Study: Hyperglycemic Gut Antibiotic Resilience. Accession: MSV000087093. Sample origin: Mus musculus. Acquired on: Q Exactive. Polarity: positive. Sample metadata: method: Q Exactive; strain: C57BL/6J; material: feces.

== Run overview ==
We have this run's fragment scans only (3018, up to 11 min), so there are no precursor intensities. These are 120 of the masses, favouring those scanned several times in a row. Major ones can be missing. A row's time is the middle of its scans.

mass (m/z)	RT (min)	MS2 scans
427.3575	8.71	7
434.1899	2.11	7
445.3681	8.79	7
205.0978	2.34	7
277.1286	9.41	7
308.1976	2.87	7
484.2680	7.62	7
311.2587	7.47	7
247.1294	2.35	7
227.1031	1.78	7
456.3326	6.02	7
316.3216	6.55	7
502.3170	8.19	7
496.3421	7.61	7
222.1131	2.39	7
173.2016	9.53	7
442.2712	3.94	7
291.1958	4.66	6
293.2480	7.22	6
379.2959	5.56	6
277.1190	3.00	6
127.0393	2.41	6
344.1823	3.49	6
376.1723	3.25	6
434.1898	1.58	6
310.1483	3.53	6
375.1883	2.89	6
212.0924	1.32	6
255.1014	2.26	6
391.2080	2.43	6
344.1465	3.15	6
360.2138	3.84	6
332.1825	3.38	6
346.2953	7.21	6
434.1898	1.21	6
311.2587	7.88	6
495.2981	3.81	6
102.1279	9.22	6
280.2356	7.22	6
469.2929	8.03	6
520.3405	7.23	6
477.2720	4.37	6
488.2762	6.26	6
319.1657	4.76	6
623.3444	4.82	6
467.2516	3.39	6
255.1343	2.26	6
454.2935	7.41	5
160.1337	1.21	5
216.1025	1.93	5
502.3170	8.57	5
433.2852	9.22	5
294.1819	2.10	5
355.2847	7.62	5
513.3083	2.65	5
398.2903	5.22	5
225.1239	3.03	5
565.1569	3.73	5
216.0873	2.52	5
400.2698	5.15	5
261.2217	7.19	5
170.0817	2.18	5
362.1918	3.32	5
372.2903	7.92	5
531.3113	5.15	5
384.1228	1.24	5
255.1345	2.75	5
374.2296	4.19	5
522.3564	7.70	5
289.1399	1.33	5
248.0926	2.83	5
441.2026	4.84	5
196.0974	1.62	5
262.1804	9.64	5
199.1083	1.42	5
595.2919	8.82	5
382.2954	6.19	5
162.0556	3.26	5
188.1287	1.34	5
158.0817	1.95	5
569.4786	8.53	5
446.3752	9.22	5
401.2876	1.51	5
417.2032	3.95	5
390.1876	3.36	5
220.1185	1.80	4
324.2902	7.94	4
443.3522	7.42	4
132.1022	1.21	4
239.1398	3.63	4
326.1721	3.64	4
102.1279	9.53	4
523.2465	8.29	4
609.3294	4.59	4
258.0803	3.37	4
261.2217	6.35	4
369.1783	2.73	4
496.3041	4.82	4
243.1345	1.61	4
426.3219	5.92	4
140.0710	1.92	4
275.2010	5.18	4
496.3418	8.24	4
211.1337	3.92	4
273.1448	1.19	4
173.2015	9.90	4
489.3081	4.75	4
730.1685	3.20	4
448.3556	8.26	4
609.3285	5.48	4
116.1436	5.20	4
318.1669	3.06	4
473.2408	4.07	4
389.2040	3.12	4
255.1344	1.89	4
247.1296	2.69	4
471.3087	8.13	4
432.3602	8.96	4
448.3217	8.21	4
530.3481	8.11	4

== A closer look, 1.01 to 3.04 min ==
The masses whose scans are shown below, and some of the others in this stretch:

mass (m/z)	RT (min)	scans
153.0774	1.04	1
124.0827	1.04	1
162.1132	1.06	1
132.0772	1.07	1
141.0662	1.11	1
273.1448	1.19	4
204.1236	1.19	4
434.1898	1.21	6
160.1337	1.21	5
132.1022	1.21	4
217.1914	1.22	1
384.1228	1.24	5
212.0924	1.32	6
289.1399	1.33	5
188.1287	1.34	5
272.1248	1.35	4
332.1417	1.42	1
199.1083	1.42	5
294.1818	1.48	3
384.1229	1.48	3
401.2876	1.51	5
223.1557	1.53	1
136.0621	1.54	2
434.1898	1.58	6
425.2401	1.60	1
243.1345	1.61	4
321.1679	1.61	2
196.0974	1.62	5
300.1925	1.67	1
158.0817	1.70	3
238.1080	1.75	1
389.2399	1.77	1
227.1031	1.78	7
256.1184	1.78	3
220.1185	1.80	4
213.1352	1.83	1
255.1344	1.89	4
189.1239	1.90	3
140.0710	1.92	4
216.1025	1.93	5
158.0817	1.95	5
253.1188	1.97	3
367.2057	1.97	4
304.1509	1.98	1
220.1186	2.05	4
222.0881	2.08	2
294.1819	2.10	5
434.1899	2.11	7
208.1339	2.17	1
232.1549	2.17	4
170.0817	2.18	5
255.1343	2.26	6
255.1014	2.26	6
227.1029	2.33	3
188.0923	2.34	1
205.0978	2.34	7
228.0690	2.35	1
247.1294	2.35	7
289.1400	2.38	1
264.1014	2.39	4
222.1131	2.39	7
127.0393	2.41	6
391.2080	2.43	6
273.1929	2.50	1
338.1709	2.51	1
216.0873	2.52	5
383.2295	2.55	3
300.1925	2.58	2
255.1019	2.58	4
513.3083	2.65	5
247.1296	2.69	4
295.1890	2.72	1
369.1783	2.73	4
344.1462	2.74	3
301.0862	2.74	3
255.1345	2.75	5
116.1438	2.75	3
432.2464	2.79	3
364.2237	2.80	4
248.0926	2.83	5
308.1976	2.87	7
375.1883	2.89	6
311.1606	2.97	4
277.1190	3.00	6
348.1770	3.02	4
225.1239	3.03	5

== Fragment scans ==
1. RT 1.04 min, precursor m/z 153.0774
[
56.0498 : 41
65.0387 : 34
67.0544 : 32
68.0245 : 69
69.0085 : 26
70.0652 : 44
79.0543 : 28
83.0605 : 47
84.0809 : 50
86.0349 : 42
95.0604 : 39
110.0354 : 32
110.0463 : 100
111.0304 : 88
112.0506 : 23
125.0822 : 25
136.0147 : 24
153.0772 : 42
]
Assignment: Losses from the precursor: CO to 125.0822, C3H6 to 111.0304. Best ion formula, uncertain: C6H9N4O+. Confidence 0.82.

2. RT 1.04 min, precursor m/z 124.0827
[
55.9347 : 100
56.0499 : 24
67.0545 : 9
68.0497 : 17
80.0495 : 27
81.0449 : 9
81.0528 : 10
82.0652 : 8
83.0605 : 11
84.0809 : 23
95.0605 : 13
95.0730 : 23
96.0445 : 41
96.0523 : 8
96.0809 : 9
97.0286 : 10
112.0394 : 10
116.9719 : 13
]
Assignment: Formula: undetermined. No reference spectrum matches.

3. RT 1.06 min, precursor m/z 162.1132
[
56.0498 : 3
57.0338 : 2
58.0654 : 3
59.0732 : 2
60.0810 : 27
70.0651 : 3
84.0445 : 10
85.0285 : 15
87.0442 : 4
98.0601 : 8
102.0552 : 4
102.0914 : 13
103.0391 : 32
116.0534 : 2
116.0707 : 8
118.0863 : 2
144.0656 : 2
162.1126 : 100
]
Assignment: Losses from the precursor: C2H6O to 116.0707, C3H9N to 103.0391, C2H4O2 to 102.0914. Best ion formula, uncertain: C7H16NO3+. A better scan would help confirm this. Confidence 0.68.

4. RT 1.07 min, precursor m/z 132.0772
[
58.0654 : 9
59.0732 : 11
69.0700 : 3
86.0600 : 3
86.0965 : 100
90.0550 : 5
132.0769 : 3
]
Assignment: Ion formula C4H10N3O2+; adduct and structure open. Some main peaks are unassigned, so the spectrum may be mixed.

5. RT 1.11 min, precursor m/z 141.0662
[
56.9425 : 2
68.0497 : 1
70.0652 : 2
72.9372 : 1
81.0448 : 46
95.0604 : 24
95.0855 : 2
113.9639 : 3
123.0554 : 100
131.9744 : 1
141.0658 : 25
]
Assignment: Losses from the precursor: H2O to 123.0554, CH2O2 to 95.0604, C2H4O2 to 81.0448. Tentatively imidazole propionate, O=C(O)CCc1c[nH]cn1 (C6H8N2O2, [M+H]+). Confidence 0.53. Likely class: Azoles.
Possible structures for C6H8N2O2 [M+H]+ (probability): 53% imidazole propionate, O=C(O)CCc1c[nH]cn1; 5% 2-(1,2-dihydropyrazin-2-yl)acetic acid, O=C(O)CC1C=NC=CN1; 42% other

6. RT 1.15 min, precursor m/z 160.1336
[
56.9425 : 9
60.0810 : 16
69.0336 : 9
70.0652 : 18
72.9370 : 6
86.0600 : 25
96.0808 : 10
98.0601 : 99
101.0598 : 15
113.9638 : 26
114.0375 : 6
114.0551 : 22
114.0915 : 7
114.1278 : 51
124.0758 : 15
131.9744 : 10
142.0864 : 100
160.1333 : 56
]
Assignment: Losses from the precursor: CH2O2 to 114.1278, C3H9N to 101.0598. Ion formula C8H18NO2+; adduct and structure open. Confidence 1.00. Likely class: Carboxylic acids and derivatives.

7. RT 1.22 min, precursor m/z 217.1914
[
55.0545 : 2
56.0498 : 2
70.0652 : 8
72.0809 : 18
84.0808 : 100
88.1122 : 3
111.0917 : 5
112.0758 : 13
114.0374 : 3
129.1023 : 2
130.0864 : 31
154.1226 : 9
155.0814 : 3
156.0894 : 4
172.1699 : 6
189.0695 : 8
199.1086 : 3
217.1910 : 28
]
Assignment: Tentatively CCCC(C)NC(CCCCN)C(=O)O (C11H24N2O2, [M+H]+). Confidence 0.54. Likely class: Carboxylic acids and derivatives.
Possible structures for C11H24N2O2 [M+H]+ (probability): 54% CCCC(C)NC(CCCCN)C(=O)O; 5% 2-amino-6-(pentan-2-ylamino)hexanoic acid, CCCC(C)NCCCCC(N)C(=O)O; 41% other

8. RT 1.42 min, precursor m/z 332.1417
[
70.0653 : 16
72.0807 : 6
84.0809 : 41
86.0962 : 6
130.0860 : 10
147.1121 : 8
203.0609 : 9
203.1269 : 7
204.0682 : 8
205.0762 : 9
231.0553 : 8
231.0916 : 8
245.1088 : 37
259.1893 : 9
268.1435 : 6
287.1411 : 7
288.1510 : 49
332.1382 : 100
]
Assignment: Losses from the precursor: CO2 to 288.1510. Fragments with one fitting formula: 86.0962 C5H12N+, 84.0809 C5H10N+, 72.0807 C4H10N+, 70.0653 C4H8N+. Often a marker: 84.0809 (lysine or pipecolate immonium), 70.0653 (proline immonium); isomers are possible. Formula candidates: C17H19FN3O3+, score 0.57. The first would be C17H18FN3O3 as [M+H]+. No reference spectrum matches.

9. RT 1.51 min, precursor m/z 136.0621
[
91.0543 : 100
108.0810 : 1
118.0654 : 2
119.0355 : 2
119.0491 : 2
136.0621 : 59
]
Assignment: Ion formula C5H6N5+; adduct and structure open. Some main peaks are unassigned, so the spectrum may be mixed.

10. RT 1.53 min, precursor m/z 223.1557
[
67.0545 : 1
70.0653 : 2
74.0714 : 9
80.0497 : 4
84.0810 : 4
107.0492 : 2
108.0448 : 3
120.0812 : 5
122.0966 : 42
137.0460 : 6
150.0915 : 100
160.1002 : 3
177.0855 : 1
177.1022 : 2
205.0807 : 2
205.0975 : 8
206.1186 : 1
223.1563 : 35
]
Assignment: Best ion formula, uncertain: C11H19N4O+. Confidence 0.66.

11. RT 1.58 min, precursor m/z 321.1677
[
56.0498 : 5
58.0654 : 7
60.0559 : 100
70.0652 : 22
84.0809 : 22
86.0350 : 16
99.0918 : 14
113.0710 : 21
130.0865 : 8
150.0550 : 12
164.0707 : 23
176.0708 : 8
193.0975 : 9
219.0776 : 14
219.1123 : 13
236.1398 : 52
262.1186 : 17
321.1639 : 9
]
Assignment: Fragments with one fitting formula: 130.0865 C6H12NO2+, 113.0710 C5H9N2O+, 99.0918 C5H11N2+, 84.0809 C5H10N+, 70.0652 C4H8N+. Often a marker: 84.0809 (lysine or pipecolate immonium), 70.0652 (proline immonium); isomers are possible. Formula candidates: C14H21N6O3+, score 0.34. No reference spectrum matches.

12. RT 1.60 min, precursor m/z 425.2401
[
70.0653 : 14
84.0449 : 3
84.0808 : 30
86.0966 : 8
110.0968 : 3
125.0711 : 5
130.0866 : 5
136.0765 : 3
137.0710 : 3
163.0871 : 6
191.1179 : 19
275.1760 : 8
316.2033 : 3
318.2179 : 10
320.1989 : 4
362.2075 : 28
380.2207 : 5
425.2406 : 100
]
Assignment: Ion C20H33N4O6+, likely [M+H]+ of C20H32N4O6; structure open. Confidence 0.70. Likely class: Carboxylic acids and derivatives.

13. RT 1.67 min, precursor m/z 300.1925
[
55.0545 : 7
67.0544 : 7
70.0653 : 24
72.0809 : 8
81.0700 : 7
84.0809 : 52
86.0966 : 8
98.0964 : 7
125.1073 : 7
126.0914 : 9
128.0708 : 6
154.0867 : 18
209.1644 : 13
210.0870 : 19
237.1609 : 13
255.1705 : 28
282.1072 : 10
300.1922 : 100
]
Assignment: Losses from the precursor: CH3NO to 255.1705. Fragments with one fitting formula: 154.0867 C8H12NO2+, 126.0914 C7H12NO+, 86.0966 C5H12N+, 84.0809 C5H10N+, 70.0653 C4H8N+. Often a marker: 86.0966 (leucine or isoleucine immonium), 84.0809 (lysine or pipecolate immonium), 70.0653 (proline immonium); isomers are possible. Formula candidates: C14H26N3O4+, score 0.39. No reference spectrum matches.

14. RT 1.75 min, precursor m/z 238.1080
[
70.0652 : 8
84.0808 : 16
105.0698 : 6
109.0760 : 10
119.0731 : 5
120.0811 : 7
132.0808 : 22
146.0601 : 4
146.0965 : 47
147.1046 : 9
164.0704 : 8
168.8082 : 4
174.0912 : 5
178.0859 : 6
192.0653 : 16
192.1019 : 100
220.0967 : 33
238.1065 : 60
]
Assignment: The precursor loses CH2O2 (formic acid (or H2O + CO)) to 192.1019. Characteristic ions: 120.0811 phenylalanine immonium. [M+H]+ of C12H15NO4; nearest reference CC(NC(Cc1ccccc1)C(=O)O)C(=O)O, or a close isomer.

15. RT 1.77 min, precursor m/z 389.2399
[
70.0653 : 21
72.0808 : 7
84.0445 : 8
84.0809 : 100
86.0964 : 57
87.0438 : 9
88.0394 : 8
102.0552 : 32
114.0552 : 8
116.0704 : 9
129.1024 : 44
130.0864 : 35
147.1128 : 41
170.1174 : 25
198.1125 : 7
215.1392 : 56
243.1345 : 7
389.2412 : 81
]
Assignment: [M+H]+ of C17H32N4O6; a weak lead is glutamylleucyllysine, CC(C)CC(NC(=O)C(N)CCC(=O)O)C(=O)NC(CCCCN)C(=O)O or something close to it. Confidence 0.52. Likely class: Polypeptides.
Possible structures for C17H32N4O6 [M+H]+ (probability): 21% glutamylleucyllysine, CC(C)CC(NC(=O)C(N)CCC(=O)O)C(=O)NC(CCCCN)C(=O)O; 9% leucylglutamyllysine, CC(C)CC(N)C(=O)NC(CCC(=O)O)C(=O)NC(CCCCN)C(=O)O; 6% glutamylisoleucyllysine, CCC(C)C(NC(=O)C(N)CCC(=O)O)C(=O)NC(CCCCN)C(=O)O; 4% IEK, CCC(C)C(N)C(=O)NC(CCC(=O)O)C(=O)NC(CCCCN)C(=O)O; 60% other

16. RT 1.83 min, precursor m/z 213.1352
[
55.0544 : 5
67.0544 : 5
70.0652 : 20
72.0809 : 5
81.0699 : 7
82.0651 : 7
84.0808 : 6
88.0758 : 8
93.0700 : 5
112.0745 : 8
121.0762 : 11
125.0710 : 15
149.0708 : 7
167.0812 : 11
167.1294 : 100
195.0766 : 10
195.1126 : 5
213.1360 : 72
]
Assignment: Losses from the precursor: CH2O2 to 167.1294. Ion C9H17N4O2+, likely [M+H]+ of C9H16N4O2; structure open. Confidence 0.82.

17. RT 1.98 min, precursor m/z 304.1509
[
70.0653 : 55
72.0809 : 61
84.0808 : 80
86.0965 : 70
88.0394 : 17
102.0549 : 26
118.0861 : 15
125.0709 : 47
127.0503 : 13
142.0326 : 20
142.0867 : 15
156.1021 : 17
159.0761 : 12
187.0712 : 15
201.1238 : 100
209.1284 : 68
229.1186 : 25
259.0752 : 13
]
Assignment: Losses from the precursor: C2H5NO2 to 229.1186. Best ion formula, uncertain: C12H22N3O6+. Confidence 0.80.
Possible structures for C12H21N3O6 [M+H]+ (probability): 14% gamma-Glu-Val-Gly, CC(C)C(NC(=O)CCC(N)C(=O)O)C(=O)NCC(=O)O; 7% Glu-Val-Gly, CC(C)C(NC(=O)C(N)CCC(=O)O)C(=O)NCC(=O)O; 6% Val-Glu-Gly, CC(C)C(N)C(=O)NC(CCC(=O)O)C(=O)NCC(=O)O; 5% Asp-Ile-Gly, CCC(C)C(NC(=O)C(N)CC(=O)O)C(=O)NCC(=O)O; 5% Ile-Asp-Gly, CCC(C)C(N)C(=O)NC(CC(=O)O)C(=O)NCC(=O)O; 63% other

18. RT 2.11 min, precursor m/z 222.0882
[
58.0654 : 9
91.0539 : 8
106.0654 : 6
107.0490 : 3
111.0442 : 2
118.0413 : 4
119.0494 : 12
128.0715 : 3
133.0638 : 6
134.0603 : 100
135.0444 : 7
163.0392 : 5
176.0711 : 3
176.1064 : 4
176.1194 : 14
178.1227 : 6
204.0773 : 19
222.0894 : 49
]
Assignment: Losses from the precursor: H2O to 204.0773. Assigned product ions: 204.0773 C10H10N3O2+, 134.0603 C8H8NO+, 119.0494 C8H7O+. Ion C10H12N3O3+, likely [M+H]+ of C10H11N3O3; structure open. Confidence 0.85.

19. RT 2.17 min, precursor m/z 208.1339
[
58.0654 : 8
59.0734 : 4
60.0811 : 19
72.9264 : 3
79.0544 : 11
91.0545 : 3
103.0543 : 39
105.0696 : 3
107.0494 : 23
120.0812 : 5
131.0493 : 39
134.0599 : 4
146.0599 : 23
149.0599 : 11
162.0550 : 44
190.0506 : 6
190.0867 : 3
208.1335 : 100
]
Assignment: Losses from the precursor: C3H9N to 149.0599. Ion formula C12H18NO2+; adduct and structure open. Confidence 0.98.

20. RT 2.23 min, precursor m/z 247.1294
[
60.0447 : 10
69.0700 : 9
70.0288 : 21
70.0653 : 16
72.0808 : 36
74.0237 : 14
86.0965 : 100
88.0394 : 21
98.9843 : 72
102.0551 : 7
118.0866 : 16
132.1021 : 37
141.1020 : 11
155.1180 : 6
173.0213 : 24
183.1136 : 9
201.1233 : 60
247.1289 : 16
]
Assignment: Losses from the precursor: CH2O2 to 201.1233, C5H7NO3 to 118.0866. Ion C10H19N2O5+, likely [M+H]+ of C10H18N2O5; structure open. A better scan would help confirm this. Confidence 0.92.
Possible structures for C10H18N2O5 [M+H]+ (probability): 38% beta-Aspartylleucine, CC(C)CC(NC(=O)CC(N)C(=O)O)C(=O)O; 3% Asp-Ile, CCC(C)C(NC(=O)C(N)CC(=O)O)C(=O)O; 59% other

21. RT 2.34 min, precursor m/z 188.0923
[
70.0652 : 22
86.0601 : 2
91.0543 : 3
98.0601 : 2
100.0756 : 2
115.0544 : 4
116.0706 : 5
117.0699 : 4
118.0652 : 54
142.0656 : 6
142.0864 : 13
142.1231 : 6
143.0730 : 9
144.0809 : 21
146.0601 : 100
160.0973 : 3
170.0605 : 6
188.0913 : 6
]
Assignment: Losses from the precursor: CH2O2 to 142.0864. Peaks explained: 142.0864 C7H12NO2+, 116.0706 C5H10NO2+, 70.0652 C4H8N+. Best ion formula, uncertain: C8H14NO4+. Some main peaks are unassigned, so the spectrum may be mixed.

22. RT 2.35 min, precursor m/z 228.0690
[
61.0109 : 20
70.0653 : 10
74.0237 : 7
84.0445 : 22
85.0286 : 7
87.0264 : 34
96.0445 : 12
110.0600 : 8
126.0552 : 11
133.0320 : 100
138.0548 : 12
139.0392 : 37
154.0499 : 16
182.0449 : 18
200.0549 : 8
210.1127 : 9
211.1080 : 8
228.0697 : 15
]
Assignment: Best ion formula, uncertain: C10H14NO3S+. Confidence 0.83.
Possible structures for C10H14NO3S [M]+ (probability): 21% CSCCC(C(=O)O)[n+]1cccc(O)c1 (in silico); 79% other

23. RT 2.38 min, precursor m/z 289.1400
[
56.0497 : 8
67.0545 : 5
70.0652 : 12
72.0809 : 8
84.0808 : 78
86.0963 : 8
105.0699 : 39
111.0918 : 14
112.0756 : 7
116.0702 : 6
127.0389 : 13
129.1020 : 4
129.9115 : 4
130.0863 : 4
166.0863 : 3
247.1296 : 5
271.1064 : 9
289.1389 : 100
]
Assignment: Ion formula C12H21N2O6+; adduct and structure open. Confidence 0.96. Likely class: Carboxylic acids and derivatives. A better scan would help confirm this.
Possible structures for C12H20N2O6 [M+H]+ (probability): 8% NCCCCC(NC(=O)CCCC(=O)C(=O)O)C(=O)O (in silico); 3% CC(=O)NCCCC(NC(=O)CCCC(=O)O)C(=O)O (in silico); 89% other

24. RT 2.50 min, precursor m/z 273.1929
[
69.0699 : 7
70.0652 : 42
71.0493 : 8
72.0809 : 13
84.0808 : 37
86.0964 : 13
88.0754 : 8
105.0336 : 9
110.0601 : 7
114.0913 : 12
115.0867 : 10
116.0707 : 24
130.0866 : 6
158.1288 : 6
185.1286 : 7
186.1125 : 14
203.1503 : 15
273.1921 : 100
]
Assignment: Ion C12H25N4O3+, likely [M+H]+ of C12H24N4O3; structure open. Confidence 0.79. Likely class: Carboxylic acids and derivatives.
Possible structures for C12H24N4O3 [M+H]+ (probability): 48% CCCC(=O)NC(CCCNC(=NC)NC)C(=O)O; 52% other

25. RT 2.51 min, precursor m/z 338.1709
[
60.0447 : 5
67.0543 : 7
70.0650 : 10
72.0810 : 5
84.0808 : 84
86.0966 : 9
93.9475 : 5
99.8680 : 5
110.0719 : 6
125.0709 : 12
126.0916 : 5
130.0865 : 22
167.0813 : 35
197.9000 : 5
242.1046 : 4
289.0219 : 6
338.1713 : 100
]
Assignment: Best ion formula, uncertain: C16H24N3O5+. Confidence 0.72.

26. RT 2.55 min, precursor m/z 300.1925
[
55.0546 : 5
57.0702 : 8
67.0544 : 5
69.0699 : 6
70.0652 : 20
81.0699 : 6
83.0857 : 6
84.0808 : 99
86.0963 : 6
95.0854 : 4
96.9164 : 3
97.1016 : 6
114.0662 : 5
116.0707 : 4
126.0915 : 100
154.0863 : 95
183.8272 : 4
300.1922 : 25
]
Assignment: Assigned product ions: 126.0915 C7H12NO+, 84.0808 C5H10N+. Ion C14H26N3O4+, likely [M+H]+ of C14H25N3O4; structure open. Confidence 0.73.

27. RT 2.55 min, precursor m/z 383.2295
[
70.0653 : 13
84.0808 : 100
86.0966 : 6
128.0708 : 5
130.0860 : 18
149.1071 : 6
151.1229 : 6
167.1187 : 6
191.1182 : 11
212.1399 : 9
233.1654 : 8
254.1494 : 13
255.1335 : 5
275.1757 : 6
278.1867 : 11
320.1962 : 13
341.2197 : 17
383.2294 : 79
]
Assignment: Losses from the precursor: C2H2O to 341.2197. Assigned ions: 130.0860 C6H12NO2+, 84.0808 C5H10N+. Ion C18H31N4O5+, likely [M+H]+ of C18H30N4O5; structure open. Confidence 0.78. Likely class: Carboxylic acids and derivatives.

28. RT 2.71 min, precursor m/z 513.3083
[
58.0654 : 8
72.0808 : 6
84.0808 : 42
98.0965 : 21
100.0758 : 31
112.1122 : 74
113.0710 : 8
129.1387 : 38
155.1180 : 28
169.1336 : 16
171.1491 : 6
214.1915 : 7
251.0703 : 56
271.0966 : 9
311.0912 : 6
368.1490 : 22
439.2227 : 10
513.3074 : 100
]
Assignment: Fragments with one fitting formula: 155.1180 C8H15N2O+, 129.1387 C7H17N2+, 112.1122 C7H14N+, 100.0758 C5H10NO+, 84.0808 C5H10N+. Often a marker: 84.0808 (lysine or pipecolate immonium); isomers are possible. Formula candidates: C28H41N4O5+, score 0.46. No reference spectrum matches.

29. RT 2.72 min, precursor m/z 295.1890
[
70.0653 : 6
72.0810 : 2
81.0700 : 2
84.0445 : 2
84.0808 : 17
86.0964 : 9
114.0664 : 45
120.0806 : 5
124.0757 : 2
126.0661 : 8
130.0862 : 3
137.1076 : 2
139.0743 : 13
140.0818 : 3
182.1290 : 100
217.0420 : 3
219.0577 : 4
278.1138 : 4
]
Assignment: Fragments with one fitting formula: 126.0661 C5H8N3O+, 114.0664 C4H8N3O+, 86.0964 C5H12N+, 84.0808 C5H10N+, 70.0653 C4H8N+. Often a marker: 84.0808 (lysine or pipecolate immonium); isomers are possible. Formula: undetermined. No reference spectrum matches.

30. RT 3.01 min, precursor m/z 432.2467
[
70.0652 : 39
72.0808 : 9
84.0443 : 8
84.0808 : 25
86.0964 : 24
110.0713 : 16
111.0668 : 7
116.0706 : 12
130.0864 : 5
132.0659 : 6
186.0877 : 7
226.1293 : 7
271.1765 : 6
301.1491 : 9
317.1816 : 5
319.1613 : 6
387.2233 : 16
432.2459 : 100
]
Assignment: Fragments with one fitting formula: 116.0706 C5H10NO2+, 110.0713 C5H8N3+, 86.0964 C5H12N+, 84.0808 C5H10N+, 70.0652 C4H8N+. Often a marker: 110.0713 (histidine immonium), 86.0964 (leucine or isoleucine immonium), 84.0808 (lysine or pipecolate immonium); isomers are possible. Formula: undetermined. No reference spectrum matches.

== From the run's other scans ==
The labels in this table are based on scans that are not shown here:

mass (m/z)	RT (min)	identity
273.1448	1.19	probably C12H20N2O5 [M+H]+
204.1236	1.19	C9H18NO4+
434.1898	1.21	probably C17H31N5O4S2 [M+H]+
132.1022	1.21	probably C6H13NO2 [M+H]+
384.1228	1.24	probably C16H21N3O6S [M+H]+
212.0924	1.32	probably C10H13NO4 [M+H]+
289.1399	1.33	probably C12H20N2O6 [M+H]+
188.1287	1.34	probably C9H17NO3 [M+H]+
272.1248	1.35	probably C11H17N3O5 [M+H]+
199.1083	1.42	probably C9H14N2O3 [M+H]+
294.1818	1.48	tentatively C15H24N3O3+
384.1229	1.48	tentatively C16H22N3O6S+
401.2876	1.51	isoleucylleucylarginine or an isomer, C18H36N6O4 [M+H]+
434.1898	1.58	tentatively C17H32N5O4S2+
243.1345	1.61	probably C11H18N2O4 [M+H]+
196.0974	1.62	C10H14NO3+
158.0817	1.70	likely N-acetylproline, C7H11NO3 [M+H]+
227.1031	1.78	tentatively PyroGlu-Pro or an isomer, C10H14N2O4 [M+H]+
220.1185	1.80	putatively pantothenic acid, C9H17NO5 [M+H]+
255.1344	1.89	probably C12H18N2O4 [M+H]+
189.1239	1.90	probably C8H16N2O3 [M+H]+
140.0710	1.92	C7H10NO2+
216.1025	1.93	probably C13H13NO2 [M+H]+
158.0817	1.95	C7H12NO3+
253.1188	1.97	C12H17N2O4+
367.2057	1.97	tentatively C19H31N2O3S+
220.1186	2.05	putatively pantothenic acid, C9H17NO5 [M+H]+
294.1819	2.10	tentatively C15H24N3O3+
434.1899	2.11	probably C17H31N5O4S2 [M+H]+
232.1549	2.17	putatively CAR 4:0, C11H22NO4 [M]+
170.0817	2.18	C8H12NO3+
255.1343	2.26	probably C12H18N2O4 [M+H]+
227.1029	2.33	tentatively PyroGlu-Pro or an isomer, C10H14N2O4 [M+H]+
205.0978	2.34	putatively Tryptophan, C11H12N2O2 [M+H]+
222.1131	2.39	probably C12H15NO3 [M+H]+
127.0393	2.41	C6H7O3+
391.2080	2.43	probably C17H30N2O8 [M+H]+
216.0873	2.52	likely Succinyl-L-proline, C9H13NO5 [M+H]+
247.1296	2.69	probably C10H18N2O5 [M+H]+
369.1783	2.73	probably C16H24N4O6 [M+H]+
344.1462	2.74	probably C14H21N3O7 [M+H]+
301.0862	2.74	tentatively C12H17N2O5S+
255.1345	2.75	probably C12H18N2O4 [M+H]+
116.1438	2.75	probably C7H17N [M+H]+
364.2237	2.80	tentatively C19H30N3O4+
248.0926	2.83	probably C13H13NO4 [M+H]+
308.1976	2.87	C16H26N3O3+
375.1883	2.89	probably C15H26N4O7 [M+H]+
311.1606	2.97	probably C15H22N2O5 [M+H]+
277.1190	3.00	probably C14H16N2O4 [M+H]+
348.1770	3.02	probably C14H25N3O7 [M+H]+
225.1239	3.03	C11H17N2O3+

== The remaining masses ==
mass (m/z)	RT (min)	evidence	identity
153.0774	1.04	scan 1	tentatively C6H9N4O+
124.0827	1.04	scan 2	unassigned
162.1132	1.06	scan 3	tentatively C7H16NO3+
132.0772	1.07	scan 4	probably C4H10N3O2+ (the spectrum may be mixed)
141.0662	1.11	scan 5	tentatively imidazole propionate, C6H8N2O2 [M+H]+
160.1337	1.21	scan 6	C8H18NO2+
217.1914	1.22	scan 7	tentatively CCCC(C)NC(CCCCN)C(=O)O, C11H24N2O2 [M+H]+
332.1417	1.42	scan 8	unassigned
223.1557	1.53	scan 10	tentatively C11H19N4O+
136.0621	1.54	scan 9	probably C5H6N5+ (the spectrum may be mixed)
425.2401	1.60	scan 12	probably C20H32N4O6 [M+H]+
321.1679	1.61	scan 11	unassigned
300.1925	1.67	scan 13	unassigned
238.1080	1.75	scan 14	tentatively CC(NC(Cc1ccccc1)C(=O)O)C(=O)O or an isomer, C12H15NO4 [M+H]+
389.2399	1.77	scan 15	tentatively glutamylleucyllysine or an isomer, C17H32N4O6 [M+H]+
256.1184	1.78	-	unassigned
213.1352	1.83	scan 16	probably C9H16N4O2 [M+H]+
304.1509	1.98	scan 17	tentatively C12H22N3O6+
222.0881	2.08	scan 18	probably C10H11N3O3 [M+H]+
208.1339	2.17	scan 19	C12H18NO2+
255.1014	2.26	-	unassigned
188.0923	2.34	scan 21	tentatively C8H14NO4+ (the spectrum may be mixed)
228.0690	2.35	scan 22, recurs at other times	tentatively C10H14NO3S+ (perhaps background, or a peak's tail)
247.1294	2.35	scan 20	probably C10H18N2O5 [M+H]+
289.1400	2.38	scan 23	probably C12H21N2O6+
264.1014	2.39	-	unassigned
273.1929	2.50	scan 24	probably C12H24N4O3 [M+H]+
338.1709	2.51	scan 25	tentatively C16H24N3O5+
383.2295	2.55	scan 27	probably C18H30N4O5 [M+H]+
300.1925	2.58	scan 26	probably C14H25N3O4 [M+H]+
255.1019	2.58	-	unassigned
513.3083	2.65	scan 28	unassigned
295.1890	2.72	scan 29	unassigned
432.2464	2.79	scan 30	unassigned